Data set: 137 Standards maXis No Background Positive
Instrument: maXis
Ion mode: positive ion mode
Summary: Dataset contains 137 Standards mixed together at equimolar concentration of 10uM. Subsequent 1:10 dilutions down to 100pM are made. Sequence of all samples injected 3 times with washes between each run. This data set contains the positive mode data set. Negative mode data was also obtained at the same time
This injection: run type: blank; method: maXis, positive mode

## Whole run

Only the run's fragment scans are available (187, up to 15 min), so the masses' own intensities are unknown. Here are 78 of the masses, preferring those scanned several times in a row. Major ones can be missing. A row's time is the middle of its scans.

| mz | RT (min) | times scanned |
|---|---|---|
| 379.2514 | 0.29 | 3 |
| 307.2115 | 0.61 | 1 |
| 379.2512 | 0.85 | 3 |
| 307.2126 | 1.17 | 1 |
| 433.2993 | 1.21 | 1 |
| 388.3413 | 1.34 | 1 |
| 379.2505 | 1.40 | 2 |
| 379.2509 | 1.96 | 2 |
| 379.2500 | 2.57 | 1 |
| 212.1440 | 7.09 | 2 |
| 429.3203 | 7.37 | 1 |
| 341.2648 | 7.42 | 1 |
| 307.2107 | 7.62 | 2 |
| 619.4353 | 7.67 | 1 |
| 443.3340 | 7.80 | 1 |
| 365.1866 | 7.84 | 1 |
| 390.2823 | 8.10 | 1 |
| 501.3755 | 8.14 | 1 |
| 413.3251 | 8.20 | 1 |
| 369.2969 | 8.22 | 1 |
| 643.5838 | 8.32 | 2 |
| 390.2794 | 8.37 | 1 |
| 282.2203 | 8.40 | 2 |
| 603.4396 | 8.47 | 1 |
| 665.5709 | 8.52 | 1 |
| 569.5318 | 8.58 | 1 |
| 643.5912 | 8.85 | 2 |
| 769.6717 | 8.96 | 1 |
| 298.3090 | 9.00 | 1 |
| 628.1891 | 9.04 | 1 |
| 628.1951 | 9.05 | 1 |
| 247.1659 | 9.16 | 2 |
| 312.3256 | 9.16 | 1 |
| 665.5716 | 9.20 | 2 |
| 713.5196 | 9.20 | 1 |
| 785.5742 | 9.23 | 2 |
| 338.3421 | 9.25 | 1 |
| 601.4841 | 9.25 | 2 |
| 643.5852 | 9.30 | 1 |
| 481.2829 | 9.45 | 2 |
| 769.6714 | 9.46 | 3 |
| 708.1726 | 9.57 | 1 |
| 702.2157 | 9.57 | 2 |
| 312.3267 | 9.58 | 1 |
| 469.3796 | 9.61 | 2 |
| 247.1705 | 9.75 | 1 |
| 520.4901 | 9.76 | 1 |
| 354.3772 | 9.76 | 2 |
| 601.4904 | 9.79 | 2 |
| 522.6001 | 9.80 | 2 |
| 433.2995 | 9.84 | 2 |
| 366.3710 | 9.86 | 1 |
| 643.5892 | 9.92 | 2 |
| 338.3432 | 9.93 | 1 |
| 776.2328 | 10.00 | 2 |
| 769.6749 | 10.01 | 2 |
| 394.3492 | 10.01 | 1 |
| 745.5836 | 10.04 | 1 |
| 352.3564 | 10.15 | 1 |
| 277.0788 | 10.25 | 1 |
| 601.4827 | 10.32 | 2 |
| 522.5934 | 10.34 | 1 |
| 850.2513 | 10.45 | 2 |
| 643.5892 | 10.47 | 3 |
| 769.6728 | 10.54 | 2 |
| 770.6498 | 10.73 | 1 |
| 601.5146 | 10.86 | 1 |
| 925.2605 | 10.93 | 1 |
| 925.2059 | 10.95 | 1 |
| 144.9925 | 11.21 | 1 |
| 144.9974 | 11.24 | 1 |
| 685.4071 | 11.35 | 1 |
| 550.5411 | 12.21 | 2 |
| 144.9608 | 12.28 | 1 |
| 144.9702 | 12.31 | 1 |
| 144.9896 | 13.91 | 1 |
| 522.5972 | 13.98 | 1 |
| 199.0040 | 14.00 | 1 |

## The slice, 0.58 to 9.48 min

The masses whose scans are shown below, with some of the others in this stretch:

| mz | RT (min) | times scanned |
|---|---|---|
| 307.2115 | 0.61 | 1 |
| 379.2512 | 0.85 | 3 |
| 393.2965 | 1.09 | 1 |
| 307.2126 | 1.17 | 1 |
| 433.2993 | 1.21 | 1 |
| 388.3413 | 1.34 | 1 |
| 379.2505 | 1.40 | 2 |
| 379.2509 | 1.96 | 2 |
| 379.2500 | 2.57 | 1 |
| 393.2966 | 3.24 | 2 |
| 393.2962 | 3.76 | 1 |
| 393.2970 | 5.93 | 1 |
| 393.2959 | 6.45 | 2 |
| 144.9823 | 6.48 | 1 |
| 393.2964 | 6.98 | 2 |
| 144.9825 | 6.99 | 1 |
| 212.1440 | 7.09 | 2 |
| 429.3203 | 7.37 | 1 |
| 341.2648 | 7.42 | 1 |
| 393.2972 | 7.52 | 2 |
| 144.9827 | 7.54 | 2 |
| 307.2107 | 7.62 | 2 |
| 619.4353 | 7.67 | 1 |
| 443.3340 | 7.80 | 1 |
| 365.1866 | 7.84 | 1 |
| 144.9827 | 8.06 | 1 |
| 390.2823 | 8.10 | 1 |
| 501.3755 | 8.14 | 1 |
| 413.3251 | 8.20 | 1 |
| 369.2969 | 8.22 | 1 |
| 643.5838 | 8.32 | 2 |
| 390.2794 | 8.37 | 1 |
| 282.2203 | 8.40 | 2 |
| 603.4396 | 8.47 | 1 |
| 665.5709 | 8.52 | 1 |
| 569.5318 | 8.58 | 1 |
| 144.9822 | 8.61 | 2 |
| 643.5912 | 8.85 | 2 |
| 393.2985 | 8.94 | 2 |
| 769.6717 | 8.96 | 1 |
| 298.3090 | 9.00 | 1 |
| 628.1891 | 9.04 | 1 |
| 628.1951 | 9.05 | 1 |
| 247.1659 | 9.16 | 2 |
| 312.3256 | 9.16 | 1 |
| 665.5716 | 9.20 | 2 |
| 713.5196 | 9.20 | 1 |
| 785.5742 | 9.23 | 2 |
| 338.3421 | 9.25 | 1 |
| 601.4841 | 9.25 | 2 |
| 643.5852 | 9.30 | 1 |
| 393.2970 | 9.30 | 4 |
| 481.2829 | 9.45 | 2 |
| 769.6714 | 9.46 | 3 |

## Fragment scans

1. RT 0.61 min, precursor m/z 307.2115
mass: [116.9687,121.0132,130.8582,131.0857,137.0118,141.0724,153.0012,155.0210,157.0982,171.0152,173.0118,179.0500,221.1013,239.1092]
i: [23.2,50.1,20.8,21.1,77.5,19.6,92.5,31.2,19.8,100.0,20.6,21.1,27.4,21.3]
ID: No formula scored well. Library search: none.

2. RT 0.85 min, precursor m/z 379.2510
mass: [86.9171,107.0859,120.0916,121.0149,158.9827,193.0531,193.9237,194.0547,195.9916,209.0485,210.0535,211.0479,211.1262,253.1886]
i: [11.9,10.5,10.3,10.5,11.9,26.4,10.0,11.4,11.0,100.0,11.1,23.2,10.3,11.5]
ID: By mass alone: 107.0859 C8H11+. No formula scored well. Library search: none.

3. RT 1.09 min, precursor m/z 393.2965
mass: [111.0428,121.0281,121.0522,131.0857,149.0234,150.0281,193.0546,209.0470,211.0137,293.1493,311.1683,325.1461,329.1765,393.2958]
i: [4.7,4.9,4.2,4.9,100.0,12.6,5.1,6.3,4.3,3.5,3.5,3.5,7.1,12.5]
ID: Tentative composition C22H42NaO4+. The call may need more than this one scan.

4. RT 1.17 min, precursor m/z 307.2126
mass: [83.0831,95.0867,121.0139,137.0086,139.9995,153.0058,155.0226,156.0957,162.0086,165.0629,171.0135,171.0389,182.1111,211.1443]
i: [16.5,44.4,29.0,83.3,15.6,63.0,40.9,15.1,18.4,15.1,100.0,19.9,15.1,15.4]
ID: No formula scored well. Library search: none.

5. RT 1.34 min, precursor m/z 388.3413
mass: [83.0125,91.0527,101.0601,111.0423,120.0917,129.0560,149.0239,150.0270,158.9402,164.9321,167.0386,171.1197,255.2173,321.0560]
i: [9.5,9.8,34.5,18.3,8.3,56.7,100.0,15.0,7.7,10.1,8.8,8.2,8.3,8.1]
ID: By mass alone: 101.0601 C5H9O2+, 83.0125 C4H3O2+. No formula scored well. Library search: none.

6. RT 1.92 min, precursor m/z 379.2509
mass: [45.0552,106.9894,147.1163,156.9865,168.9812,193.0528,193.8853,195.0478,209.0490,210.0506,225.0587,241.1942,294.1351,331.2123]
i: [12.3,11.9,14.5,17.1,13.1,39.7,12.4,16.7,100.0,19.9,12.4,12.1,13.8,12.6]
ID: By mass alone: 147.1163 C11H15+. No formula scored well. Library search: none.

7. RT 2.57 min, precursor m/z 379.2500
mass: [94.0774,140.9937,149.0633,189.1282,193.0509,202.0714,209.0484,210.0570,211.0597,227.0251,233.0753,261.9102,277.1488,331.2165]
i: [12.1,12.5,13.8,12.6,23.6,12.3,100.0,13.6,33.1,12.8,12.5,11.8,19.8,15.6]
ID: No formula scored well. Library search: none.

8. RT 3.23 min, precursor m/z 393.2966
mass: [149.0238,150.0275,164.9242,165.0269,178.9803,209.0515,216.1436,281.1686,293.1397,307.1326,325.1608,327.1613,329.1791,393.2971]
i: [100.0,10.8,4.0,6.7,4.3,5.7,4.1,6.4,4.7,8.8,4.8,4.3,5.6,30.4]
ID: Tentative composition C22H42NaO4+. The call may need more than this one scan.

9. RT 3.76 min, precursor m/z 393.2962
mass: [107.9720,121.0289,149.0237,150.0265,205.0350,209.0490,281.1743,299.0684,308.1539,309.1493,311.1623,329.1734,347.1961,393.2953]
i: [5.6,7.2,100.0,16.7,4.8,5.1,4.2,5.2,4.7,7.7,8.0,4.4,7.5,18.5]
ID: Tentative composition C22H42NaO4+. The call may need more than this one scan.

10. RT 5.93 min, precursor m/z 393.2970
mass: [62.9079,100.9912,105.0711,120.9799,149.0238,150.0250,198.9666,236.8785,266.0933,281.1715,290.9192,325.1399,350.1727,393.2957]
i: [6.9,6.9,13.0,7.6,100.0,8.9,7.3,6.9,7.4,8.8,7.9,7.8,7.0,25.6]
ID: Tentative composition C22H42NaO4+.

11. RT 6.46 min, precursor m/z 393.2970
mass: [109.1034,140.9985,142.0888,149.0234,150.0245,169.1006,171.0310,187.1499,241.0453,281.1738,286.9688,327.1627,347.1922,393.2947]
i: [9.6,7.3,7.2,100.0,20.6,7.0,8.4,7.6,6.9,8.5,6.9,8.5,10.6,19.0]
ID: Tentative composition C22H42NaO4+. The call may need more than this one scan.

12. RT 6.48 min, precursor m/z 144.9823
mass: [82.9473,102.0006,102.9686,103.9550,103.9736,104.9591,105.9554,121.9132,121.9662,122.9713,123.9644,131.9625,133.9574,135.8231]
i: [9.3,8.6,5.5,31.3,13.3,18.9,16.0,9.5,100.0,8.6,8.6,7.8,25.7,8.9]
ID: Likely inorganic or metal-containing ion.

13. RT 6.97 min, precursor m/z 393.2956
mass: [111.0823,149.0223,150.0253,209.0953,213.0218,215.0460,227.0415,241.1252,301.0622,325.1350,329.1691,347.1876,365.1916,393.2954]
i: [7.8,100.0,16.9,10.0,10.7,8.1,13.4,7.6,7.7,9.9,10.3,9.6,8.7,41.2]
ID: No formula scored well. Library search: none.

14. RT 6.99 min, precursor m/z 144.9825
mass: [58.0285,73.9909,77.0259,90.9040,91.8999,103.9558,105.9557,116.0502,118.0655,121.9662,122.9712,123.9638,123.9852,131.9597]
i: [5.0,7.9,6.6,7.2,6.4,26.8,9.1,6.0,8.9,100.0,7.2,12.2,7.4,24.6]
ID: Likely inorganic or metal-containing ion.

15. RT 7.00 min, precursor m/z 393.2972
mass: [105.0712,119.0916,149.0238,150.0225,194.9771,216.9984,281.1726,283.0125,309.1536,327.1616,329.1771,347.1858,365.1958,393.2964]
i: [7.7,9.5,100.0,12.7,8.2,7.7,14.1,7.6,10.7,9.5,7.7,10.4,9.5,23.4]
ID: Tentative composition C22H42NaO4+. The call may need more than this one scan.

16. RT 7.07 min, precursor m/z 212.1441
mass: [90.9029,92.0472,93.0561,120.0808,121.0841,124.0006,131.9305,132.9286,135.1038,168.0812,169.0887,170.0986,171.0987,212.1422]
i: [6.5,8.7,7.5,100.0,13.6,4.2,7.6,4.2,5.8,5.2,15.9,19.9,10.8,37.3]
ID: Ion C15H18N+, likely [M+H]+ of C15H17N; structure open.
Candidates for C15H17N [M+H]+, with the chance of each: N-phenyl-4-propan-2-ylaniline, CC(C)c1ccc(Nc2ccccc2)cc1, p=0.21 | none of these, p=0.79

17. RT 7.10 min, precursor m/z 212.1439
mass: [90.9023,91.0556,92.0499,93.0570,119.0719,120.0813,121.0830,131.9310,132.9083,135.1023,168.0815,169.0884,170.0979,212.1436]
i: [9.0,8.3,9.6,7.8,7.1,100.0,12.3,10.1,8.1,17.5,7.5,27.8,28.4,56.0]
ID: Precursor loses C3H6 to 170.0979. Ion C15H18N+, likely [M+H]+ of C15H17N; structure open. A better scan would help confirm this.

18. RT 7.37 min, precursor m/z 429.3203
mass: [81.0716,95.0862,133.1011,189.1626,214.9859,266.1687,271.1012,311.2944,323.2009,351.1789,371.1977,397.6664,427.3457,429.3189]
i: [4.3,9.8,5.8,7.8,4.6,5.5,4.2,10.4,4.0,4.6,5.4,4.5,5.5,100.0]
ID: Tentative composition C24H45O6+.

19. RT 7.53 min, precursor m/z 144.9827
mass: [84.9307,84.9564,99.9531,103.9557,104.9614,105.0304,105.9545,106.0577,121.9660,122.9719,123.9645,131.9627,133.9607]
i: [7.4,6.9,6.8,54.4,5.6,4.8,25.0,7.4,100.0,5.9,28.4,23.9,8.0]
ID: Likely inorganic or metal-containing ion.

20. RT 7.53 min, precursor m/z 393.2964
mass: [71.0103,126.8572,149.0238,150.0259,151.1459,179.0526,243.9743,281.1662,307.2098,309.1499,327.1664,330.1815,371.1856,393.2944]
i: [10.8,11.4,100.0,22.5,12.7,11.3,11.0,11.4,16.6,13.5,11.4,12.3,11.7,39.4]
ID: Tentative composition C22H42NaO4+. The call may need more than this one scan.

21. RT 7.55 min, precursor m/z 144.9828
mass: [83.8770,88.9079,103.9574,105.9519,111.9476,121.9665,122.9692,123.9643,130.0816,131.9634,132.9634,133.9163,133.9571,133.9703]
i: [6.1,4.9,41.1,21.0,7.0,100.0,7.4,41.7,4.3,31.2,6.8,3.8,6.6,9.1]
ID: Likely inorganic or metal-containing ion.

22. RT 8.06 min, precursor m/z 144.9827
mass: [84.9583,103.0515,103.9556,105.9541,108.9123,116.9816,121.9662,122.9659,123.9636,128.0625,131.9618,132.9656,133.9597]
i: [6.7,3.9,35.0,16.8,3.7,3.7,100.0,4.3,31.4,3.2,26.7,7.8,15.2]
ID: Likely inorganic or metal-containing ion.

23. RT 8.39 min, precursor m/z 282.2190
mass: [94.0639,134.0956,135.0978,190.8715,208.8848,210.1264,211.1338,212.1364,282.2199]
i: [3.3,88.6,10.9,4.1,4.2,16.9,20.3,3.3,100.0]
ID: By mass alone: 134.0956 C9H12N+. Formula candidates: C13H33NO3P+ 0.23. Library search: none.

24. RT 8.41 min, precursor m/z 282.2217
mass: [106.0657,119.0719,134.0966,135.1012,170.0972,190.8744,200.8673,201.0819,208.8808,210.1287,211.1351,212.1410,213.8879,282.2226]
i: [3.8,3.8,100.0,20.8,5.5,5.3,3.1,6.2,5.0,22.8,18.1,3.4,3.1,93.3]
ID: [M+H]+ of C20H27N; best candidate, uncertain: N-phenyl-4-(2,4,4-trimethylpentan-2-yl)aniline, CC(C)(C)CC(C)(C)c1ccc(Nc2ccccc2)cc1.
Candidates for C20H27N [M+H]+, with the chance of each: N-phenyl-4-(2,4,4-trimethylpentan-2-yl)aniline, CC(C)(C)CC(C)(C)c1ccc(Nc2ccccc2)cc1, p=0.53 | DBDPA, CC(C)(C)c1ccc(Nc2ccc(C(C)(C)C)cc2)cc1, p=0.10 | 4-(2-methylheptan-2-yl)-N-phenylaniline, CCCCCC(C)(C)c1ccc(Nc2ccccc2)cc1, p=0.06 | none of these, p=0.31

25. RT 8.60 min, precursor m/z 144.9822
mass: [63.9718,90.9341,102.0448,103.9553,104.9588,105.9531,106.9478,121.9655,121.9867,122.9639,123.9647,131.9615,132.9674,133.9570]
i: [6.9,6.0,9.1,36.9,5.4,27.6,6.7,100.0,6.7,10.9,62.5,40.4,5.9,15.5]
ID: Likely inorganic or metal-containing ion.

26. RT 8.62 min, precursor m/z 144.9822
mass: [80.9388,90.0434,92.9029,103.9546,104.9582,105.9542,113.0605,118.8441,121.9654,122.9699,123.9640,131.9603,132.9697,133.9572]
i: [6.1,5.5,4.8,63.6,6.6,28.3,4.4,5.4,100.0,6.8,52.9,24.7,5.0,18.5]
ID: Likely inorganic or metal-containing ion.

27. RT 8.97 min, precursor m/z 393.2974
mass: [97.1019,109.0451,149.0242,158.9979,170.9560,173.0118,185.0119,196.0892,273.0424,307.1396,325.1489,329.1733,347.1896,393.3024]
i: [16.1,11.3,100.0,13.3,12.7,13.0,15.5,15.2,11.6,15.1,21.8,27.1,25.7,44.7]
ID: Tentative composition C24H41O4+. A better scan would help confirm this. Much of the strong signal is not assigned to this ion.

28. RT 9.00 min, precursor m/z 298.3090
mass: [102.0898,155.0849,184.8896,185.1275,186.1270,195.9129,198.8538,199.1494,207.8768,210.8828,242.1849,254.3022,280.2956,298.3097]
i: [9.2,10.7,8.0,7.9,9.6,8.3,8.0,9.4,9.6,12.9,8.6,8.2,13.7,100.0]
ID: Tentative composition C19H40NO+. A better scan would help confirm this.

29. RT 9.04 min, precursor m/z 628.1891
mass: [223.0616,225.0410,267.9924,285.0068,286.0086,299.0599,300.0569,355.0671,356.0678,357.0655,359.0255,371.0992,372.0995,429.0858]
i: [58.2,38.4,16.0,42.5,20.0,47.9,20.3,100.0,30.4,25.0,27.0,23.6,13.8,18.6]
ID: Likely siloxane background ion.

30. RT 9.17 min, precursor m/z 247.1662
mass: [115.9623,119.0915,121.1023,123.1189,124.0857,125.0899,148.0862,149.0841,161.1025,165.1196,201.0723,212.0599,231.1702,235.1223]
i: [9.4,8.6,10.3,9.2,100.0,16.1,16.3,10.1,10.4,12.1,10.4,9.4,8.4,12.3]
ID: Tentative composition C12H19N6+. A better scan would help confirm this.

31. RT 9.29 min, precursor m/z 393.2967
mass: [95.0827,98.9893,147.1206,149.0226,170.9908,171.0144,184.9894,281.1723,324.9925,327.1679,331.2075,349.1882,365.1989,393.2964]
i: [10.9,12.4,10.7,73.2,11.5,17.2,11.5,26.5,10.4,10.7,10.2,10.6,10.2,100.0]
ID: Tentative composition C22H42NaO4+. The call may need more than this one scan.

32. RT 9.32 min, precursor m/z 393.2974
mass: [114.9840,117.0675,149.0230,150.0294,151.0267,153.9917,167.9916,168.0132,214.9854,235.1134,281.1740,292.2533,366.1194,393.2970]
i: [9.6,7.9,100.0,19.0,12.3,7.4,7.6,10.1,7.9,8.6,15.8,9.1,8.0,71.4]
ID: Tentative composition C22H42NaO4+. The call may need more than this one scan.

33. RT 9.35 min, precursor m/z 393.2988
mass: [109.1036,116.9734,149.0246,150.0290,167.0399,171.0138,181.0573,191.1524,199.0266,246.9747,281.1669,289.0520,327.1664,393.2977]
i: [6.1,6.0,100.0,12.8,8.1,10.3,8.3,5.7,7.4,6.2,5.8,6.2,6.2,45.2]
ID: Tentative composition C24H41O4+.

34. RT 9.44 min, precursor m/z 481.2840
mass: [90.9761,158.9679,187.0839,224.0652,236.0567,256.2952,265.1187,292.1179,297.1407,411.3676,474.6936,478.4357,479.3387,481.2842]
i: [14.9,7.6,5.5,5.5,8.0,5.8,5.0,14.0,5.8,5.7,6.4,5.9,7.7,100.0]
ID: Tentative composition C28H43NaO3P+. Another ion of the same compound would help confirm this.

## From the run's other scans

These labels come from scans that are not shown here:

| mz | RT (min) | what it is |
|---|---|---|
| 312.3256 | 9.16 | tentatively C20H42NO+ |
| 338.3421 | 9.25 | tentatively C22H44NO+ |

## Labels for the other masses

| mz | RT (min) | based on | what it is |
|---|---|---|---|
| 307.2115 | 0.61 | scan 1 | not assigned |
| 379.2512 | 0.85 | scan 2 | not assigned |
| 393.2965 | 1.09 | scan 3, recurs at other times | tentatively C22H42NaO4+ (perhaps background, or a peak's tail) |
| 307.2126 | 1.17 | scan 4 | not assigned |
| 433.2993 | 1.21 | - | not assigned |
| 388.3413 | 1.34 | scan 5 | not assigned |
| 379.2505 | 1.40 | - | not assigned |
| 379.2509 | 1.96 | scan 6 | not assigned |
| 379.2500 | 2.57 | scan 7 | not assigned |
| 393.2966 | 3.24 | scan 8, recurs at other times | tentatively C22H42NaO4+ (perhaps background, or a peak's tail) |
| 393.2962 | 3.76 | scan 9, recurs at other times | tentatively C22H42NaO4+ (perhaps background, or a peak's tail) |
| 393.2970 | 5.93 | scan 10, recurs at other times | tentatively C22H42NaO4+ (perhaps background, or a peak's tail) |
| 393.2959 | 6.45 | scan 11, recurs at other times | tentatively C22H42NaO4+ (perhaps background, or a peak's tail) |
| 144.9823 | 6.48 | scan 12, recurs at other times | probably an inorganic or metal-containing ion (perhaps background, or a peak's tail) |
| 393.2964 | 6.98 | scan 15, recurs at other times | tentatively C22H42NaO4+ (perhaps background, or a peak's tail) |
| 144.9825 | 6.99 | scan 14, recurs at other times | probably an inorganic or metal-containing ion (perhaps background, or a peak's tail) |
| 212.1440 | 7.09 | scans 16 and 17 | probably C15H17N [M+H]+ |
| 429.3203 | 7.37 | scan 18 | tentatively C24H45O6+ |
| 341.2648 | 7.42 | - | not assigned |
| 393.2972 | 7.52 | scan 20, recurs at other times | tentatively C22H42NaO4+ (perhaps background, or a peak's tail) |
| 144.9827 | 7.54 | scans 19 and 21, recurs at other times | probably an inorganic or metal-containing ion (perhaps background, or a peak's tail) |
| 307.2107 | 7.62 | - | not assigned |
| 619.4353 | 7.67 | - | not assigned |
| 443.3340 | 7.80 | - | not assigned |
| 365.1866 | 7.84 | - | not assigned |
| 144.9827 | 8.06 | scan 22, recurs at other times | probably an inorganic or metal-containing ion (perhaps background, or a peak's tail) |
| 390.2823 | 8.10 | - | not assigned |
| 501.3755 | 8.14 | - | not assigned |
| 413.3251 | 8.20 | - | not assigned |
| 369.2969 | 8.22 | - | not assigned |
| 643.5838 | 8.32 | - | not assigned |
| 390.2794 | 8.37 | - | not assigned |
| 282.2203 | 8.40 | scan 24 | tentatively N-phenyl-4-(2,4,4-trimethylpentan-2-yl)aniline, C20H27N [M+H]+, usually a lab contaminant |
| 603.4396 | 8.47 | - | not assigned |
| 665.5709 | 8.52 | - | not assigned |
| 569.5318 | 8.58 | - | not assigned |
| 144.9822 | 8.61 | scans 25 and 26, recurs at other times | probably an inorganic or metal-containing ion (perhaps background, or a peak's tail) |
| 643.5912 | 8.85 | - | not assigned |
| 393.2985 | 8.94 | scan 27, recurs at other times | tentatively C24H41O4+ (the spectrum may be mixed) (perhaps background, or a peak's tail) |
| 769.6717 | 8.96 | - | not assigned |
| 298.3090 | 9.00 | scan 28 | tentatively C19H40NO+ |
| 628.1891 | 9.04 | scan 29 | probably a siloxane background ion |
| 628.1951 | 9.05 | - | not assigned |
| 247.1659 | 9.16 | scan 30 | tentatively C12H19N6+ |
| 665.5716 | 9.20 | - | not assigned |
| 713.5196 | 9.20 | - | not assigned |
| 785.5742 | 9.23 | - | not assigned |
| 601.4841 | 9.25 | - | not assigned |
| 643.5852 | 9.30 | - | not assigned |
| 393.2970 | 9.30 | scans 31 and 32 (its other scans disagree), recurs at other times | tentatively C22H42NaO4+ (perhaps background, or a peak's tail) |
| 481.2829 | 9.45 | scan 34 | tentatively C28H43NaO3P+ |
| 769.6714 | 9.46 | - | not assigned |